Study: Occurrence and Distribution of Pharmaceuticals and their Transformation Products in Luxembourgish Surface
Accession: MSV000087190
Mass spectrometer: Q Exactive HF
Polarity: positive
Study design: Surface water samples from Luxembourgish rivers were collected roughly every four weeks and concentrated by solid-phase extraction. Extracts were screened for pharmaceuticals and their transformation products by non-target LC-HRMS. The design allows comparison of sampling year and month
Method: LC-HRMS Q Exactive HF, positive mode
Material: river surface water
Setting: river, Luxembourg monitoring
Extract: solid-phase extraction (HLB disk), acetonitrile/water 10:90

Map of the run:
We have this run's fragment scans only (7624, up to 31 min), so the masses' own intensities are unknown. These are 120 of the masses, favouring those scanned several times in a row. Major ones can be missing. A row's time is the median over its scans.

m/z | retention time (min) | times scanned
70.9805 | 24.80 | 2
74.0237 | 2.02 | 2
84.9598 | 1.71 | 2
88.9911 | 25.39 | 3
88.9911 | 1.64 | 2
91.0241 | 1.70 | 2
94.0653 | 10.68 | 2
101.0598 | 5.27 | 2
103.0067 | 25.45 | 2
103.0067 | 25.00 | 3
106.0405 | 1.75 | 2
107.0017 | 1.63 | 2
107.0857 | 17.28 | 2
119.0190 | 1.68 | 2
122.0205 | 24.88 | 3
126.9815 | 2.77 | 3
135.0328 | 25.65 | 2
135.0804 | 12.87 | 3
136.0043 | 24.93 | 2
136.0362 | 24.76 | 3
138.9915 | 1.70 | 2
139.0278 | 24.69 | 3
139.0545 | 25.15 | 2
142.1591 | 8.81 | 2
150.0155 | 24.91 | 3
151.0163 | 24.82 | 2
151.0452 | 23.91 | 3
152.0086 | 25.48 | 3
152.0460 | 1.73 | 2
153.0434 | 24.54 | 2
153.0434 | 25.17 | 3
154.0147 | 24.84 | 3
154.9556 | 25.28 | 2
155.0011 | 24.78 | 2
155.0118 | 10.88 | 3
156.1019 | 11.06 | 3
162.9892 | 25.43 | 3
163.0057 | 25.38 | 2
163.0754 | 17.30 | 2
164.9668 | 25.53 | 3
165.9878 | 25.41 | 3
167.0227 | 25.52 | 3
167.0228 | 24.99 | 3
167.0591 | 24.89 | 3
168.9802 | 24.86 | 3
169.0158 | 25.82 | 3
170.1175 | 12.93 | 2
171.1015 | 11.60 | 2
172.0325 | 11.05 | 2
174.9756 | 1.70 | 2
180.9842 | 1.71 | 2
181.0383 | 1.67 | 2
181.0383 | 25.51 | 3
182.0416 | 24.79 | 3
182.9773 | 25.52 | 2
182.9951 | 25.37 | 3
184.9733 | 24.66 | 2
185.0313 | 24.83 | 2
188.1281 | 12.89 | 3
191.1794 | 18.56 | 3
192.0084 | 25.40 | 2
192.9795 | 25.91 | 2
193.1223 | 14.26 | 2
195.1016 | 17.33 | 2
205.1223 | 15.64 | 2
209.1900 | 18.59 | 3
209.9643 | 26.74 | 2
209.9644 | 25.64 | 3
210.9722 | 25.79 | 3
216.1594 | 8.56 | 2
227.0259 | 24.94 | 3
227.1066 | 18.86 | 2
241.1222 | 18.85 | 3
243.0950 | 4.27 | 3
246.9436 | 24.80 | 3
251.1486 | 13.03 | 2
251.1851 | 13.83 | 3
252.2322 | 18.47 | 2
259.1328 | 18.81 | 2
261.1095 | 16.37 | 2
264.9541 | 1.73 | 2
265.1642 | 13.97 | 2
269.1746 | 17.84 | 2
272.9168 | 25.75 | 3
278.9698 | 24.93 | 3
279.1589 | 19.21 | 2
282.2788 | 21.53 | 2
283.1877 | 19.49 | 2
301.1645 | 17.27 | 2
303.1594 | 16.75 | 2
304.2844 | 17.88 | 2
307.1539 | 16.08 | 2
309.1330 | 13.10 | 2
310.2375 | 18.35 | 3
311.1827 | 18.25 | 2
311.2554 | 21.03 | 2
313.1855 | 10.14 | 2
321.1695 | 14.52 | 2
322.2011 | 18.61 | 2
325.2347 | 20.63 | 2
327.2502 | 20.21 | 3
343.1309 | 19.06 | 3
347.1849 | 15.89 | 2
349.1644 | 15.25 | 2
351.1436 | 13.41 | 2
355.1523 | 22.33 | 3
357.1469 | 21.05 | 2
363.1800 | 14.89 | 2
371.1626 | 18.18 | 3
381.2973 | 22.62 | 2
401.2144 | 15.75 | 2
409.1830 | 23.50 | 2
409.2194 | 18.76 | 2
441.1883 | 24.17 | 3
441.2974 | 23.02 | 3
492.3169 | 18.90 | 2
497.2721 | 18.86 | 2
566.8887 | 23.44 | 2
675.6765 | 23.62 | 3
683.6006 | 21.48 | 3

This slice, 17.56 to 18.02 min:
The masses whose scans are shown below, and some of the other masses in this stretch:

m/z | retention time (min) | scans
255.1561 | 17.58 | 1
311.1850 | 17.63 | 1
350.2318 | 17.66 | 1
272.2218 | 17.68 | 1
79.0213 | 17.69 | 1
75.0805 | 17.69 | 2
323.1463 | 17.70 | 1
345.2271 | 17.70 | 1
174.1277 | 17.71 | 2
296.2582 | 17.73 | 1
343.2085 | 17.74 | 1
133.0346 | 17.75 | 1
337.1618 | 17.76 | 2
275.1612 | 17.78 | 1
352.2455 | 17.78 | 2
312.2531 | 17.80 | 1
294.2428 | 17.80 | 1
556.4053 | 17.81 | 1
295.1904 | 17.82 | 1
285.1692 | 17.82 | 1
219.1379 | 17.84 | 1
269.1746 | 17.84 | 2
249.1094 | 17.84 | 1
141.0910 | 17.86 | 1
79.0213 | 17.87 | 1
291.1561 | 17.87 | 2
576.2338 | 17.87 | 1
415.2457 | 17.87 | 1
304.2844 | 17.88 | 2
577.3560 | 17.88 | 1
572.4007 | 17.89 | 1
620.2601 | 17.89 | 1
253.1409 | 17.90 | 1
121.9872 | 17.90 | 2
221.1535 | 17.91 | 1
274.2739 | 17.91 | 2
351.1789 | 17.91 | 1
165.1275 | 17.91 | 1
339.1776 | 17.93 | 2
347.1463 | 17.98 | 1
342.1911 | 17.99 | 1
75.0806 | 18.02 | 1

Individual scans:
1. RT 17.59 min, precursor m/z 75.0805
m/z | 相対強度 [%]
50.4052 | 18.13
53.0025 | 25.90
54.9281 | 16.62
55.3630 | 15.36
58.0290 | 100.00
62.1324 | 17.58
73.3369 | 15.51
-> C4H11O+; most likely C4H10O as [M+H]+. No structure assigned.

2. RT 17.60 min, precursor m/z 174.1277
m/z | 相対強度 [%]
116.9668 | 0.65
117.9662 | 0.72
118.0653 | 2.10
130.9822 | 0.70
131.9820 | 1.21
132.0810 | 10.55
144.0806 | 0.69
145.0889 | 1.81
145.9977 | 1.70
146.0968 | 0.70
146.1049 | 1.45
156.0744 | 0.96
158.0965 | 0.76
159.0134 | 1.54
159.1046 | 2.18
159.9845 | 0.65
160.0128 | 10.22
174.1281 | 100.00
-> C12H16N+; most likely C12H15N as [M+H]+. No structure assigned.
Assigned peaks: 174.1281 precursor; 159.1046 C11H13N+•; 158.0965 C11H12N+; 146.0968 C10H12N+; 145.0889 C10H11N+•; 144.0806 C10H10N+; 132.0810 C9H10N+; 118.0653 C8H8N+
Chance of each structure for C12H15N [M+H]+: 2,2,4-Trimethyl-1,2-dihydroquinoline, CC1=CC(C)(C)Nc2ccccc21: 0.25; something else: 0.75

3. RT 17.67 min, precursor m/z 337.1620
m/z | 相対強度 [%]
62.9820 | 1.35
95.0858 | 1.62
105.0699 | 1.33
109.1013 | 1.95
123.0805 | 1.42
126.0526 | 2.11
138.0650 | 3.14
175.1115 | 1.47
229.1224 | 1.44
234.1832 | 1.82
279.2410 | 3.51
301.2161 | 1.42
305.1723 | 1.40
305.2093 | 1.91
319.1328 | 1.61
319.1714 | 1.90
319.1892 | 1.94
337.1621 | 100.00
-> Best ion formula, uncertain: C16H26NaO6+.
Assigned peaks: 337.1621 precursor; 229.1224 C15H17O2+; 175.1115 C12H15O+; 123.0805 C8H11O+; 109.1013 C8H13+; 105.0699 C8H9+; 95.0858 C7H11+

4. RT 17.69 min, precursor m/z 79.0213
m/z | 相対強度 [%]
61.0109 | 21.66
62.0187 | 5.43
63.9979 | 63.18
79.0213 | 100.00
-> [M+H]+ of C2H6OS: Dimethyl sulfoxide, C[S+](C)[O-].
Assigned peaks: 79.0213 precursor; 61.0109 C2H5S+
Chance of each structure for C2H6OS [M+H]+: Dimethyl sulfoxide, C[S+](C)[O-]: 0.90; something else: 0.10

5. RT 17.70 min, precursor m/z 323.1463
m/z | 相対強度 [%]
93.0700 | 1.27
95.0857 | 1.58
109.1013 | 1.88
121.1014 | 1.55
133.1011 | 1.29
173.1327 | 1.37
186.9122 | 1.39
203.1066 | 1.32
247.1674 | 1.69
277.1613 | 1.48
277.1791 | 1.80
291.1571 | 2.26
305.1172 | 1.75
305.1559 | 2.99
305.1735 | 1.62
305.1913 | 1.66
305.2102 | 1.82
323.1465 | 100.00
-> C15H24NaO6+; most likely C15H24O6 as [M+Na]+. No structure assigned. This scan alone may not settle the call.
Assigned peaks: 323.1465 precursor; 203.1066 C13H15O2+; 173.1327 C13H17+; 133.1011 C10H13+; 121.1014 C9H13+; 109.1013 C8H13+; 95.0857 C7H11+; 93.0700 C7H9+

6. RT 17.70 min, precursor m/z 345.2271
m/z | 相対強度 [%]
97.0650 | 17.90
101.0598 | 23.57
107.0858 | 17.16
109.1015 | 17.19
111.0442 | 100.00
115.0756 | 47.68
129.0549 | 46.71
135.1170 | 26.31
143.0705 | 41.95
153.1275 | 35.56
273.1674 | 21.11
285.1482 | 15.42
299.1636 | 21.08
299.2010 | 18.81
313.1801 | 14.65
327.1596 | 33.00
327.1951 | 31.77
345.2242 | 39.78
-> Best ion formula, uncertain: C18H33O6+.
Assigned peaks: 345.2242 precursor; 153.1275 C10H17O+; 143.0705 C7H11O3+; 135.1170 C10H15+; 129.0549 C6H9O3+; 115.0756 C6H11O2+; 111.0442 C6H7O2+; 109.1015 C8H13+; 107.0858 C8H11+; 101.0598 C5H9O2+; 97.0650 C6H9O+

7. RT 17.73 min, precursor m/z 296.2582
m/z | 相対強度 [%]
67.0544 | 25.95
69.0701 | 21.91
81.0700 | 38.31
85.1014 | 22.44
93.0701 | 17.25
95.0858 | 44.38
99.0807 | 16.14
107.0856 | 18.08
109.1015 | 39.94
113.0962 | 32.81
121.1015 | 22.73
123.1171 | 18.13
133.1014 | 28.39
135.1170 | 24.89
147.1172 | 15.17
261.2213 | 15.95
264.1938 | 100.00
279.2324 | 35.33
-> C18H34NO2+; most likely C18H30O2 as [M+NH4]+. No structure assigned.
Assigned peaks: 279.2324 C18H31O2+; 261.2213 C18H29O+; 147.1172 C11H15+; 135.1170 C10H15+; 133.1014 C10H13+; 123.1171 C9H15+; 121.1015 C9H13+; 113.0962 C7H13O+; 109.1015 C8H13+; 107.0856 C8H11+; 99.0807 C6H11O+; 95.0858 C7H11+; 93.0701 C7H9+; 85.1014 C6H13+; 81.0700 C6H9+; 69.0701 C5H9+; 67.0544 C5H7+

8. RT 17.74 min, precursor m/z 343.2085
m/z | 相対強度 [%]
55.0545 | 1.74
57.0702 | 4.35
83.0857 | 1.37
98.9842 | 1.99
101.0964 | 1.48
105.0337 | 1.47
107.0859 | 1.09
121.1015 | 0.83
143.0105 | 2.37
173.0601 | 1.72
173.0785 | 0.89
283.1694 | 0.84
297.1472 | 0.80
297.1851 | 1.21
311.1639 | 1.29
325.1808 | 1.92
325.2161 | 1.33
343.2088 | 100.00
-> Best ion formula, uncertain: C16H32NaO6+. This scan alone may not settle the call.
Assigned peaks: 343.2088 precursor; 173.0785 C6H14NaO4+; 121.1015 C9H13+; 107.0859 C8H11+; 105.0337 C7H5O+; 101.0964 C6H13O+; 83.0857 C6H11+; 57.0702 C4H9+; 55.0545 C4H7+

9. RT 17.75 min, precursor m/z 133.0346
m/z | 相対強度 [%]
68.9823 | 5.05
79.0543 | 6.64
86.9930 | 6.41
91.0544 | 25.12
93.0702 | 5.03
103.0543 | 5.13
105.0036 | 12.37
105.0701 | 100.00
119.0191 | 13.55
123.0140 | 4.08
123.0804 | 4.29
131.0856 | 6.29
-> Reads as magnesium adduct ion (MgC3H9O4+). This scan alone may not settle the call.

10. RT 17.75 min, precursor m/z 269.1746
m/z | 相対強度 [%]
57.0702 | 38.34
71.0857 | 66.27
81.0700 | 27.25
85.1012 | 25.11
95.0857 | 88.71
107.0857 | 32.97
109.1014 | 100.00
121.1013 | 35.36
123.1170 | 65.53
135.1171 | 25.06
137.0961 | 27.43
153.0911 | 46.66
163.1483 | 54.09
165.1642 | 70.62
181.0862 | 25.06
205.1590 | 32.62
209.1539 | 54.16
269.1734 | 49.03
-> Composition C15H25O4+; not identified further.
Assigned peaks: 269.1734 precursor; 209.1539 C13H21O2+; 205.1590 C14H21O+; 181.0862 C10H13O3+; 165.1642 C12H21+; 163.1483 C12H19+; 153.0911 C9H13O2+; 137.0961 C9H13O+; 135.1171 C10H15+; 123.1170 C9H15+; 121.1013 C9H13+; 109.1014 C8H13+; 107.0857 C8H11+; 95.0857 C7H11+; 85.1012 C6H13+; 81.0700 C6H9+; 71.0857 C5H11+; 57.0702 C4H9+

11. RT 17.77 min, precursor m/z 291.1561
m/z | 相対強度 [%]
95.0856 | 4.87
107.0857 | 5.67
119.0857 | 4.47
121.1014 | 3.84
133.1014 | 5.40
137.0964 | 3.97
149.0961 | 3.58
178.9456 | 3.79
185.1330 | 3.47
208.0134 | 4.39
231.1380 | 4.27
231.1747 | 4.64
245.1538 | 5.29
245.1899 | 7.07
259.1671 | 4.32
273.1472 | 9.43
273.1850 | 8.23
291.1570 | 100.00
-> Composition C15H24NaO4+; not identified further. Another ion of the same compound would help confirm this.
Assigned peaks: 291.1570 precursor; 273.1472 C15H22NaO3+; 231.1380 C15H19O2+; 185.1330 C14H17+; 149.0961 C10H13O+; 137.0964 C9H13O+; 133.1014 C10H13+; 121.1014 C9H13+; 119.0857 C9H11+; 107.0857 C8H11+; 95.0856 C7H11+

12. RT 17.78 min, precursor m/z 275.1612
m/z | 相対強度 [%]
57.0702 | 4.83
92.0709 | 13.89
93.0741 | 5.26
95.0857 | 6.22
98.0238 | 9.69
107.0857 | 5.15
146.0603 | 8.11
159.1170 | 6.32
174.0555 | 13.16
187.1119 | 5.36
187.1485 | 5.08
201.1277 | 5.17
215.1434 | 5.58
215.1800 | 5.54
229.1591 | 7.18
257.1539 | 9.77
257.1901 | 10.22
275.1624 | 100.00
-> Composition C15H24NaO3+; not identified further. Another ion of the same compound would help confirm this.
Assigned peaks: 275.1624 precursor; 215.1434 C15H19O+; 201.1277 C14H17O+; 187.1485 C14H19+; 187.1119 C13H15O+; 159.1170 C12H15+; 107.0857 C8H11+; 95.0857 C7H11+; 57.0702 C4H9+

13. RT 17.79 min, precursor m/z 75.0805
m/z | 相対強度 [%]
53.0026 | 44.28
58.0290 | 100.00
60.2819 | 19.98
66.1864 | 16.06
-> C4H11O+; most likely C4H10O as [M+H]+. No structure assigned.

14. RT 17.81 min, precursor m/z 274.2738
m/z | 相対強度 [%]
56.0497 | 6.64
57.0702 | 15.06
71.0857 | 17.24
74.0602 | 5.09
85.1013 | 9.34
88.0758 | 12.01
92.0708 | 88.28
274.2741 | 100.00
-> C16H36NO2+; most likely C16H35NO2 as [M+H]+. No structure assigned.
Assigned peaks: 274.2741 precursor; 92.0708 C3H10NO2+; 88.0758 C4H10NO+; 85.1013 C6H13+; 74.0602 C3H8NO+; 71.0857 C5H11+; 57.0702 C4H9+; 56.0497 C3H6N+

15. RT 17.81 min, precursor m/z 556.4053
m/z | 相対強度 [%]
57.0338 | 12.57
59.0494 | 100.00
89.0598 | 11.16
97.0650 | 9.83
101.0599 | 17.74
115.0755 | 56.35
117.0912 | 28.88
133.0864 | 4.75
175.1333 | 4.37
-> C27H58NO10+; most likely C27H54O10 as [M+NH4]+. No structure assigned. Likely class: Organooxygen compounds.
Assigned peaks: 175.1333 C9H19O3+; 133.0864 C6H13O3+; 117.0912 C6H13O2+; 115.0755 C6H11O2+; 101.0599 C5H9O2+; 97.0650 C6H9O+; 89.0598 C4H9O2+; 59.0494 C3H7O+; 57.0338 C3H5O+
Chance of each structure for C27H54O10 [M+NH4]+: CC(O)COC(C)COC(C)COC(C)COC(C)COC(C)COC(C)COC(C)COCC1CO1 (in silico): 0.11; CC(CO)OCC(C)OCC(C)OCC(C)OCC(C)OCC(C)OCC(C)OCC(C)OCC1CO1 (in silico): 0.03; something else: 0.86

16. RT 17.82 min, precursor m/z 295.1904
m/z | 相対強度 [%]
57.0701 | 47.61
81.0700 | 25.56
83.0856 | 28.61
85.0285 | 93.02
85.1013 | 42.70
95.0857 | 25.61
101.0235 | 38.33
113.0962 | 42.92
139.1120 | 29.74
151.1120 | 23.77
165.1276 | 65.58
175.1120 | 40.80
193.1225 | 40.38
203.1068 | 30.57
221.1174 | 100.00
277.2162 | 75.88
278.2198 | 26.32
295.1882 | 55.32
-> Fragments with one fitting formula: 165.1276 C11H17O+, 151.1120 C10H15O+, 139.1120 C9H15O+, 113.0962 C7H13O+, 101.0235 C4H5O3+, 95.0857 C7H11+, 85.1013 C6H13+, 85.0285 C4H5O2+, 83.0856 C6H11+, 81.0700 C6H9+, 57.0701 C4H9+. No confident formula. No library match.

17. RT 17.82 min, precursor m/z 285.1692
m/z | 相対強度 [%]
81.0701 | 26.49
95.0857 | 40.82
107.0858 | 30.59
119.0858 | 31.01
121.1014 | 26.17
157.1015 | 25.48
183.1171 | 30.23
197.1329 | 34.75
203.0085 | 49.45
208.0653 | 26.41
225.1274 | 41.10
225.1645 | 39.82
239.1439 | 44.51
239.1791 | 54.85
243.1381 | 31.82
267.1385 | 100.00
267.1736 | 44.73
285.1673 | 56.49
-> Fragments with one fitting formula: 157.1015 C12H13+, 121.1014 C9H13+, 119.0858 C9H11+, 107.0858 C8H11+, 95.0857 C7H11+, 81.0701 C6H9+. No confident formula. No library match.

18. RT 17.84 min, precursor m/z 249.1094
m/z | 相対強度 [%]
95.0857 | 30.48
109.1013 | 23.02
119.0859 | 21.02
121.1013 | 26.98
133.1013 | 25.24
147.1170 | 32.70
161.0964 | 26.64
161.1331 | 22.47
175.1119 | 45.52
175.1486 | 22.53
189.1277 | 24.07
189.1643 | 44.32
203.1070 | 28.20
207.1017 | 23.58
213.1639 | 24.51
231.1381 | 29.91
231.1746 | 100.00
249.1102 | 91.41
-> Best ion formula, uncertain: C12H18NaO4+. Another ion of the same compound would help confirm this.
Assigned peaks: 249.1102 precursor; 207.1017 C12H15O3+; 175.1119 C12H15O+; 161.0964 C11H13O+; 147.1170 C11H15+; 133.1013 C10H13+; 121.1013 C9H13+; 119.0859 C9H11+; 109.1013 C8H13+; 95.0857 C7H11+

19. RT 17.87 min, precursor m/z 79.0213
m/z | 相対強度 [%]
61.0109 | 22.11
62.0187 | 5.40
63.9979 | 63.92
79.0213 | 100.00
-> [M+H]+ of C2H6OS: Dimethyl sulfoxide, C[S+](C)[O-].
Assigned peaks: 79.0213 precursor; 61.0109 C2H5S+
Chance of each structure for C2H6OS [M+H]+: Dimethyl sulfoxide, C[S+](C)[O-]: 0.90; something else: 0.10

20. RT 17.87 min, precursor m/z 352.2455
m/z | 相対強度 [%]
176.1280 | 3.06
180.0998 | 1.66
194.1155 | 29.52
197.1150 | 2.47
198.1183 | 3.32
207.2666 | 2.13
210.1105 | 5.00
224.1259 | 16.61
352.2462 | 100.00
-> Best ion formula, uncertain: C18H35NNaO4+. Another ion of the same compound would help confirm this.
Assigned peaks: 352.2462 precursor; 224.1259 C10H19NNaO3+; 210.1105 C9H17NNaO3+; 197.1150 C9H18NaO3+; 194.1155 C9H17NNaO2+; 180.0998 C8H15NNaO2+; 176.1280 C8H18NO3+

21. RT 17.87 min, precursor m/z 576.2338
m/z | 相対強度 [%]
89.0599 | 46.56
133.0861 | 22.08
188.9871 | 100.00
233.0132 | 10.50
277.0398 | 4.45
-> Fragments with one fitting formula: 133.0861 C6H13O3+, 89.0599 C4H9O2+. Tentative formulas, best first: C22H44NO12P2+ 0.34. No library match.

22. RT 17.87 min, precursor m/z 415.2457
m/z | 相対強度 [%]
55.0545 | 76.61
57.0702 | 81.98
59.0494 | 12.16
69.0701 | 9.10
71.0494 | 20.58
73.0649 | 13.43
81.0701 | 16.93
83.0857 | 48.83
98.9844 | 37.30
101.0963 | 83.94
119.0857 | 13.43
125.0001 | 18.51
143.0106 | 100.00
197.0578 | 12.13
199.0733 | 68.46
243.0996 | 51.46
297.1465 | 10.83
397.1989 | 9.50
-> C18H40O8P+; most likely C18H39O8P as [M+H]+. No structure assigned. Likely class: Organic phosphoric acids and derivatives.
Assigned peaks: 297.1465 C12H26O6P+; 243.0996 C8H20O6P+; 199.0733 C6H16O5P+; 197.0578 C6H14O5P+; 143.0106 C2H8O5P+; 125.0001 C2H6O4P+; 119.0857 C9H11+; 101.0963 C6H13O+; 98.9844 H4O4P+; 83.0857 C6H11+; 81.0701 C6H9+; 73.0649 C4H9O+; 71.0494 C4H7O+; 69.0701 C5H9+; 59.0494 C3H7O+; 57.0702 C4H9+; 55.0545 C4H7+
Chance of each structure for C18H39O8P [M+H]+: bis(2-butoxyethyl) 2-(3-hydroxybutoxy)ethyl phosphate, CCCCOCCOP(=O)(OCCOCCCC)OCCOCCC(C)O: 0.24; bis(2-butoxyethyl) 2-(4-hydroxybutoxy)ethyl phosphate, CCCCOCCOP(=O)(OCCOCCCC)OCCOCCCCO: 0.11; bis(2-butoxyethyl) 2-(2-hydroxybutoxy)ethyl phosphate, CCCCOCCOP(=O)(OCCOCCCC)OCCOCC(O)CC (in silico): 0.04; something else: 0.61

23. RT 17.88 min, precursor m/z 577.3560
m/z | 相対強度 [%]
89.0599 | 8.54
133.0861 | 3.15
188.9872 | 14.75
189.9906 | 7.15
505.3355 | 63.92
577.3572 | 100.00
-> Tentatively CCCCCCCCOCCOCCOCCOCCOCCOCCOCCOCCOCCC(=O)O (C27H54O11, [M+Na]+).
Assigned peaks: 577.3572 precursor; 505.3355 C24H50NaO9+; 133.0861 C6H13O3+; 89.0599 C4H9O2+
Chance of each structure for C27H54O11 [M+Na]+: CCCCCCCCOCCOCCOCCOCCOCCOCCOCCOCCOCCC(=O)O: 0.50; something else: 0.50

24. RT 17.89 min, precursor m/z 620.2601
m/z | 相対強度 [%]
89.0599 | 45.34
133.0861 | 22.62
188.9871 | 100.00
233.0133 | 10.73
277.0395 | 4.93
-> Fragments with one fitting formula: 133.0861 C6H13O3+, 89.0599 C4H9O2+. Tentative formulas, best first: C24H48NO13P2+ 0.23. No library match.

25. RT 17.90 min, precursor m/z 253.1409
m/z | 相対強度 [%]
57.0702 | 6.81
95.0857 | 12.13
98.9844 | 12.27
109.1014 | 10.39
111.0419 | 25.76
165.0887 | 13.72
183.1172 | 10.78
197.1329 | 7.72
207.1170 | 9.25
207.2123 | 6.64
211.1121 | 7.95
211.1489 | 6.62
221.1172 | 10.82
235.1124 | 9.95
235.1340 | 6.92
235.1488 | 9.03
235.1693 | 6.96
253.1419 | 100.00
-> C12H22NaO4+; most likely C12H22O4 as [M+Na]+. No structure assigned.

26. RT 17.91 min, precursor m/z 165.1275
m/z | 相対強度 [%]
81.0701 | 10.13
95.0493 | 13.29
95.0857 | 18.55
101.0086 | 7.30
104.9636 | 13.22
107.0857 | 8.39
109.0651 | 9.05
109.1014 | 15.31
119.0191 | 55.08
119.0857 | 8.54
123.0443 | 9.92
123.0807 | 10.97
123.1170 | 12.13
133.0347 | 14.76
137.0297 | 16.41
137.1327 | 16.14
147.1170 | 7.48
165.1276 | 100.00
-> Composition C11H17O+; not identified further.

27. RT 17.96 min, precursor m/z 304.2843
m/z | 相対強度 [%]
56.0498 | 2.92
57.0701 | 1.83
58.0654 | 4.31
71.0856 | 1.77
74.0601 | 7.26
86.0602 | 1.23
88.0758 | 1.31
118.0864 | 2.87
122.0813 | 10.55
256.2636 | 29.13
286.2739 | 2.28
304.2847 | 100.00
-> Composition C17H38NO3+; not identified further. Likely class: Organonitrogen compounds.
Assigned peaks: 304.2847 precursor; 286.2739 C17H36NO2+; 256.2636 C16H34NO+; 122.0813 C4H12NO3+; 118.0864 C5H12NO2+; 88.0758 C4H10NO+; 86.0602 C4H8NO+; 74.0601 C3H8NO+; 71.0856 C5H11+; 58.0654 C3H8N+; 57.0701 C4H9+; 56.0498 C3H6N+

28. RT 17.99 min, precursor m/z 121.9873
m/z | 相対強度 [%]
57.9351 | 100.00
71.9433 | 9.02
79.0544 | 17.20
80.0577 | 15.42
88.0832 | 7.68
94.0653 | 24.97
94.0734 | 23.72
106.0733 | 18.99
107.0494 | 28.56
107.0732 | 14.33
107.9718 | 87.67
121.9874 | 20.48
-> Reads as inorganic or metal-containing ion. This scan alone may not settle the call.

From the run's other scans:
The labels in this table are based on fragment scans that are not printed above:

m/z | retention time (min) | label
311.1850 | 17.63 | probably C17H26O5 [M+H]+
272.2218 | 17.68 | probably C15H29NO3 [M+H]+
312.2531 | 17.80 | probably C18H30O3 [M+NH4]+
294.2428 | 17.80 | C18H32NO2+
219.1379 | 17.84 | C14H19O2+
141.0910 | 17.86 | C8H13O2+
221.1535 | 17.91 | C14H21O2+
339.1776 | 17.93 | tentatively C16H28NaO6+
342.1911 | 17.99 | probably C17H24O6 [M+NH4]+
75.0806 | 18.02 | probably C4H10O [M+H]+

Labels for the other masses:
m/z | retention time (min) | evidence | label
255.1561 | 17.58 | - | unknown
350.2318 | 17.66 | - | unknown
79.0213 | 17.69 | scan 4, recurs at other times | Dimethyl sulfoxide, C2H6OS [M+H]+, usually a lab contaminant (perhaps background, or a peak's tail)
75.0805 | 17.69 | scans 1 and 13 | probably C4H10O [M+H]+
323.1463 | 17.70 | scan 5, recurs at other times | probably C15H24O6 [M+Na]+ (perhaps background, or a peak's tail)
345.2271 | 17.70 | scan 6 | tentatively C18H33O6+
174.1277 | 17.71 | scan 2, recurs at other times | probably C12H15N [M+H]+ (perhaps background, or a peak's tail)
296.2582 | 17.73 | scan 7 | probably C18H30O2 [M+NH4]+
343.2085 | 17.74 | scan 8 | tentatively C16H32NaO6+
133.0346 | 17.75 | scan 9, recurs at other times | probably a magnesium adduct ion (perhaps background, or a peak's tail)
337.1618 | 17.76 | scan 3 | tentatively C16H26NaO6+
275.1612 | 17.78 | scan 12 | probably C15H24NaO3+
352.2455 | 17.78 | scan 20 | tentatively C18H35NNaO4+
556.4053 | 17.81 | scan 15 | probably C27H54O10 [M+NH4]+
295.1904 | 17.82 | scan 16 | unknown
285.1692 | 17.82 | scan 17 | unknown
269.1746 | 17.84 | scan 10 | C15H25O4+
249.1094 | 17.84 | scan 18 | tentatively C12H18NaO4+
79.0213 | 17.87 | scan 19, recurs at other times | Dimethyl sulfoxide, C2H6OS [M+H]+, usually a lab contaminant (perhaps background, or a peak's tail)
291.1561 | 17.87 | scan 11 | probably C15H24NaO4+
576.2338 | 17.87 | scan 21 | unknown
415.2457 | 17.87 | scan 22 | probably C18H39O8P [M+H]+
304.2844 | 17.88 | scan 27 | C17H38NO3+
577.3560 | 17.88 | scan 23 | tentatively CCCCCCCCOCCOCCOCCOCCOCCOCCOCCOCCOCCC(=O)O, C27H54O11 [M+Na]+, usually a lab contaminant
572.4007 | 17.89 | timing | probably [M+NH4]+ of the molecule that gives 577.3560 (tentatively CCCCCCCCOCCOCCOCCOCCOCCOCCOCCOCCOCCC(=O)O), usually a lab contaminant
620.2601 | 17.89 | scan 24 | unknown
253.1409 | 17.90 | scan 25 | probably C12H22O4 [M+Na]+
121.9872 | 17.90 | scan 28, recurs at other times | probably an inorganic or metal-containing ion (perhaps background, or a peak's tail)
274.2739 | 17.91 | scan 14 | probably C16H35NO2 [M+H]+
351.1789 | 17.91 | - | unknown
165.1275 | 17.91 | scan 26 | probably C11H17O+
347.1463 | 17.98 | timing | probably [M+Na]+ of the molecule that gives 342.1911 (C17H24O6)

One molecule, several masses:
- At 17.88 min, 2 masses probably come from one molecule, tentatively CCCCCCCCOCCOCCOCCOCCOCCOCCOCCOCCOCCC(=O)O (C27H54O11), usually a lab contaminant: 577.3560 [M+Na]+ and 572.4007 [M+NH4]+.
- At 17.99 min, 2 masses probably come from one molecule, C17H24O6: 342.1911 [M+NH4]+ and 347.1463 [M+Na]+.